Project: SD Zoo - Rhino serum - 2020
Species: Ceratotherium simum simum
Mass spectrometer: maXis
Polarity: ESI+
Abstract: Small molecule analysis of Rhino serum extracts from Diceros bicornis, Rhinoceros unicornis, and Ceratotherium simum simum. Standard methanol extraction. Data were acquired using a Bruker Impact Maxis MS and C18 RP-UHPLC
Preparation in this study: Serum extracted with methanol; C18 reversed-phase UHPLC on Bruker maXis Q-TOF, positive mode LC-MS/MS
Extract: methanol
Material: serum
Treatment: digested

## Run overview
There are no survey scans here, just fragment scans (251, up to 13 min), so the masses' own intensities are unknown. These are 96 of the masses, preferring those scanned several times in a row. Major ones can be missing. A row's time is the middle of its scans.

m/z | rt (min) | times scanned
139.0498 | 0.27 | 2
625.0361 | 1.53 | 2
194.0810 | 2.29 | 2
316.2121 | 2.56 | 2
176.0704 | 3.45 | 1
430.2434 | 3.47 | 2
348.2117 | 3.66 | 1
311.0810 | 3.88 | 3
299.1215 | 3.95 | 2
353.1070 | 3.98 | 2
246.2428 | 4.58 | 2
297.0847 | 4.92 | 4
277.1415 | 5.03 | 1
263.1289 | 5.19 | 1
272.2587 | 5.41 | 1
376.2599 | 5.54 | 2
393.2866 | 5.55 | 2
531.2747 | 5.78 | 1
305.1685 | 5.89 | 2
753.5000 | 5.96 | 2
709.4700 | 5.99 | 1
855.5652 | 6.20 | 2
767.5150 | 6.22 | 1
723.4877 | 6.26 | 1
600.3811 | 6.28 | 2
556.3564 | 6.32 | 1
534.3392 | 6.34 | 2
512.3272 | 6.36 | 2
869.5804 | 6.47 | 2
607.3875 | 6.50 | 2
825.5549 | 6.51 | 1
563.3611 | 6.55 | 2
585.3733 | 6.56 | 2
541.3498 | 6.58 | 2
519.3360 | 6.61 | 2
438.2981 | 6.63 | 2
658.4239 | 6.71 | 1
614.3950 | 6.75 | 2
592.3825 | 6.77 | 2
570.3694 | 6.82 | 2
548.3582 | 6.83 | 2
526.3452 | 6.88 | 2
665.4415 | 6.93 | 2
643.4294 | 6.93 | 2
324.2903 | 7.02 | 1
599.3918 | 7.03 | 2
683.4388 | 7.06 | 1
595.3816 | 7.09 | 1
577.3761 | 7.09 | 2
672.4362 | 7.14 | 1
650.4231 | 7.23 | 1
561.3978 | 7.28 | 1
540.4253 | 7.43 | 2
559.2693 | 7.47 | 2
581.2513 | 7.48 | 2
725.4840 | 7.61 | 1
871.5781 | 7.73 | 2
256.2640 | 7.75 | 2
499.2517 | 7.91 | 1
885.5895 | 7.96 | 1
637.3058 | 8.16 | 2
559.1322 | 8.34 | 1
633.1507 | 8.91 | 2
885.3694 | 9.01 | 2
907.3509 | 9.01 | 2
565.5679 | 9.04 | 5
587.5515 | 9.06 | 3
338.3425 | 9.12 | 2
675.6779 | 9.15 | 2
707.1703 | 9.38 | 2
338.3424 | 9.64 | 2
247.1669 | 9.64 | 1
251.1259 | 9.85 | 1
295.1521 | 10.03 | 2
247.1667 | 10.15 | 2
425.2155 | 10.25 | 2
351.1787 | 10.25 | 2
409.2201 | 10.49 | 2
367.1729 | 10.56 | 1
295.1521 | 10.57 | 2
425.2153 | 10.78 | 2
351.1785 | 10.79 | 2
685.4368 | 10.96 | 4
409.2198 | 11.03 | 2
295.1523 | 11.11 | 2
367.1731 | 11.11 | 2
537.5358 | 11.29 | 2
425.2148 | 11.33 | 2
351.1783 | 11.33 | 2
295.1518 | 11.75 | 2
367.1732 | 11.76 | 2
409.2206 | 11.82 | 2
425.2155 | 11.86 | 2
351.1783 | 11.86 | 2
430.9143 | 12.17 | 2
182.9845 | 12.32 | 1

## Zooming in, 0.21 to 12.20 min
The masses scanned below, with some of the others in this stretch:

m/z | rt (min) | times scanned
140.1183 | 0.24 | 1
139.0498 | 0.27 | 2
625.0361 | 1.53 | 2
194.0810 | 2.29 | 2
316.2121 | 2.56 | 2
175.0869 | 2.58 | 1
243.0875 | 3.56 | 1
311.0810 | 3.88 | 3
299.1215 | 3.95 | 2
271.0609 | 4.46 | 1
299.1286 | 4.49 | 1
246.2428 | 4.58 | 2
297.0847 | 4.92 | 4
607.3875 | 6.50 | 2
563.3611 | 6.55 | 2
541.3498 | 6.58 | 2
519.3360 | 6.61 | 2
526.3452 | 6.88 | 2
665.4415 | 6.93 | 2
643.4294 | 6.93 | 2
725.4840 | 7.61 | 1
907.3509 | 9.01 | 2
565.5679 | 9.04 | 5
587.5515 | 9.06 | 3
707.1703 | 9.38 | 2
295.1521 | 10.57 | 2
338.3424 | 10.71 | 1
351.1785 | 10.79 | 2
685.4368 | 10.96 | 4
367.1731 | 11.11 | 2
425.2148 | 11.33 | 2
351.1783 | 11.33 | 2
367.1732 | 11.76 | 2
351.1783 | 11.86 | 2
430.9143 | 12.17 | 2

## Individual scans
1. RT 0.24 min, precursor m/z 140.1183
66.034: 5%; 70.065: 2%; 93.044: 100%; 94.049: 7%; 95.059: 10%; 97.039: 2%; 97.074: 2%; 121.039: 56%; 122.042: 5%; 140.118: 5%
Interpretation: Low-mass fragments fit 95.059 C5H7N2+, 66.034 C4H4N+.

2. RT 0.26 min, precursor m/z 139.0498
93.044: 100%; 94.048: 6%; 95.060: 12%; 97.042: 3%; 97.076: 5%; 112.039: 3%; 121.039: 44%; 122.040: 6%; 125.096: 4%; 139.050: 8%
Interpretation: Neutral formula C6H6N2O2 ([M+H]+); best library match Urocanic acid, SMILES O=C(O)C=Cc1c[nH]cn1.
Peak assignments:
- 93.044 C5H5N2+
- 95.060 C5H7N2+
- 121.039 C6H5N2O+
- 139.050 C6H7N2O2+ (precursor)

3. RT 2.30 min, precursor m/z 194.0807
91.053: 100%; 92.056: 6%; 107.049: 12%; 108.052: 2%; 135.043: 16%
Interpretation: Composition C10H12NO3+; not identified further.
Peak assignments:
- 91.053 C7H7+
- 107.049 C7H7O+
- 135.043 C8H7O2+

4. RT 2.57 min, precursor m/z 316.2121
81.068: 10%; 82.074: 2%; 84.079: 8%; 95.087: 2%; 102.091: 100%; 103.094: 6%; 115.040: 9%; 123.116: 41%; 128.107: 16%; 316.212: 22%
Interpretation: Ion C16H30NO5+, likely [M+H]+ of C16H29NO5; structure open. Class: Fatty Acyls.
Peak assignments:
- 102.091 C5H12NO+
- 123.116 C9H15+
- 128.107 C7H14NO+
- 316.212 C16H30NO5+ (precursor)
Chance of each structure for C16H29NO5 [M+H]+:
- COC(=O)CCC(=O)OCCN1C(C)(C)CC(O)CC1(C)C 0.11
- CC1(C)CC(OC(=O)CCCC(=O)O)CC(C)(C)N1CCO (in silico) 0.03
- COC(=O)CCC(=O)OC1CC(C)(C)N(CCO)C(C)(C)C1 (in silico) 0.03
- other 0.83

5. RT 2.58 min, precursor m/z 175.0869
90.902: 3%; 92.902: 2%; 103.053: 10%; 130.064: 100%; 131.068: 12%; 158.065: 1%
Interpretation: Ion C10H11N2O+, likely [M+H]+ of C10H10N2O; structure open.
Peak assignments:
- 103.053 C8H7+
- 130.064 C9H8N+
Chance of each structure for C10H10N2O [M+H]+:
- indole-3-acetamide, NC(=O)Cc1c[nH]c2ccccc12 0.32
- N-(1H-indol-3-ylmethyl)formamide, O=CNCc1c[nH]c2ccccc12 0.07
- other 0.61

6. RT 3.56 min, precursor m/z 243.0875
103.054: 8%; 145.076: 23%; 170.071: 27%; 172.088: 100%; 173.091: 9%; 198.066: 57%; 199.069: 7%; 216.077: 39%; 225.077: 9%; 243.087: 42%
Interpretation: Level 2: lumichrome | C12H10N4O2 | [M+H]+ | Cc1cc2nc3[nH]c(=O)[nH]c(=O)c3nc2cc1C.
Peak assignments:
- 103.054 C8H7+
- 145.076 C9H9N2+
- 170.071 C10H8N3+
- 198.066 C11H8N3O+
- 216.077 C11H10N3O2+
- 243.087 C12H11N4O2+ (precursor)

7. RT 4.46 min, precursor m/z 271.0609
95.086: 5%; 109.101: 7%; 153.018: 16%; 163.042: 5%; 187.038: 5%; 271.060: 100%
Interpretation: Composition C15H11O5+; not identified further.
Peak assignments:
- 153.018 C7H5O4+
- 187.038 C11H7O3+
- 271.060 C15H11O5+ (precursor)

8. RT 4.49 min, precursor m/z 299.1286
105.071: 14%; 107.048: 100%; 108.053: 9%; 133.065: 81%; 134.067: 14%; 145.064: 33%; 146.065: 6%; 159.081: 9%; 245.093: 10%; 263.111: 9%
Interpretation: Tentative: Enterolactone (C18H18O4, [M+H]+), c1(O)cccc(CC2COC(=O)C2Cc2cccc(O)c2)c1, or a close isomer.
Peak assignments:
- 105.071 C8H9+
- 107.048 C7H7O+
- 133.065 C9H9O+
- 145.064 C10H9O+
- 159.081 C11H11O+

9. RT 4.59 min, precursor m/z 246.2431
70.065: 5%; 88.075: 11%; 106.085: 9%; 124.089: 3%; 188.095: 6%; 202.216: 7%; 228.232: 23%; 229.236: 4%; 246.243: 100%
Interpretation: Composition C14H32NO2+; not identified further.
Peak assignments:
- 202.216 C12H28NO+
- 228.232 C14H30NO+
- 246.243 C14H32NO2+ (precursor)

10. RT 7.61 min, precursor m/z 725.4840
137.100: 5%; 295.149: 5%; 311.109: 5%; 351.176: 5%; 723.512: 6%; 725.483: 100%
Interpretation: Tentative composition C40H69O11+.

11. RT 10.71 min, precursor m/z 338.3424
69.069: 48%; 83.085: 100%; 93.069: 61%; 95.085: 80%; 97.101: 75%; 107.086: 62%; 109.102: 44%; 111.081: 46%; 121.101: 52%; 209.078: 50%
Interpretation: Ion C22H44NO+, likely [M+H]+ of C22H43NO; structure open.
Peak assignments:
- 69.069 C5H9+
- 83.085 C6H11+
- 93.069 C7H9+
- 95.085 C7H11+
- 97.101 C7H13+
- 107.086 C8H11+
- 109.102 C8H13+
- 111.081 C7H11O+
- 121.101 C9H13+

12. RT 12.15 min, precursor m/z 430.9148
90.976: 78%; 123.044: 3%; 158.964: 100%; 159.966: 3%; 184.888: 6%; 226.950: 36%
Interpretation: Reads as salt cluster ion.

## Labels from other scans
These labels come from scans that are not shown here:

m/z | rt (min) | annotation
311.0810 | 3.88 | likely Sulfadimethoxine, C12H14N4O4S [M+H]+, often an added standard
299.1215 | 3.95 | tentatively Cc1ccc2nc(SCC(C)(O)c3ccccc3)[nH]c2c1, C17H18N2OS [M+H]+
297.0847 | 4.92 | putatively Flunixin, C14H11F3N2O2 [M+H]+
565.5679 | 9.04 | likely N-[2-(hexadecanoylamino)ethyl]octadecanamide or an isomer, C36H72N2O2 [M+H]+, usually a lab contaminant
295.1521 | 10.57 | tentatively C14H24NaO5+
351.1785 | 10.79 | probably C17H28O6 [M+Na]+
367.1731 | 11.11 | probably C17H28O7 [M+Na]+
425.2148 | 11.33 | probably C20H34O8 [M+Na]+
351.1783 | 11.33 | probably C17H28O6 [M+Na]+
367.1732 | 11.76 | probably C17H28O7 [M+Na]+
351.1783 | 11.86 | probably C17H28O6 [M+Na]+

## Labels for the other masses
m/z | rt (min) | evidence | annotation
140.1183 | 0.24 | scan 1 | unknown
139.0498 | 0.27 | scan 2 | putatively Urocanic acid, C6H6N2O2 [M+H]+
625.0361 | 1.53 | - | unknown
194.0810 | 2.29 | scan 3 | C10H12NO3+
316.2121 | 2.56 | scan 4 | probably C16H29NO5 [M+H]+
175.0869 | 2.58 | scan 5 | probably C10H10N2O [M+H]+
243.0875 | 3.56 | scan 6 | putatively lumichrome, C12H10N4O2 [M+H]+
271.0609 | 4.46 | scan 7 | C15H11O5+
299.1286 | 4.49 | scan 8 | tentatively Enterolactone or an isomer, C18H18O4 [M+H]+
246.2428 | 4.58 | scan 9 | C14H32NO2+
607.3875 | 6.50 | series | likely an ethoxylated polymer, one of a series 44.026 Da apart in neutral mass
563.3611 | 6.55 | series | likely an ethoxylated polymer, one of a series 44.026 Da apart in neutral mass
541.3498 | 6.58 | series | likely an ethoxylated polymer, one of a series 44.026 Da apart in neutral mass
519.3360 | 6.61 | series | likely an ethoxylated polymer, one of a series 44.026 Da apart in neutral mass
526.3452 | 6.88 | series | likely an ethoxylated polymer, one of a series 44.026 Da apart in neutral mass
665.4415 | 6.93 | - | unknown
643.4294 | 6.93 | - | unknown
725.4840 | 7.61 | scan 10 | tentatively C40H69O11+
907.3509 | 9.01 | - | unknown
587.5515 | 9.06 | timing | probably [M+Na]+ of the molecule that gives 565.5679 (likely N-[2-(hexadecanoylamino)ethyl]octadecanamide or an isomer), usually a lab contaminant
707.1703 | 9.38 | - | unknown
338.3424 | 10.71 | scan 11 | probably C22H43NO [M+H]+
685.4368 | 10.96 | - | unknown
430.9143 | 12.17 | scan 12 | probably a salt cluster ion

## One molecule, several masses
- At 9.04 min, 2 masses probably come from one molecule, likely N-[2-(hexadecanoylamino)ethyl]octadecanamide or an isomer (C36H72N2O2), usually a lab contaminant: 565.5679 [M+H]+ and 587.5515 [M+Na]+.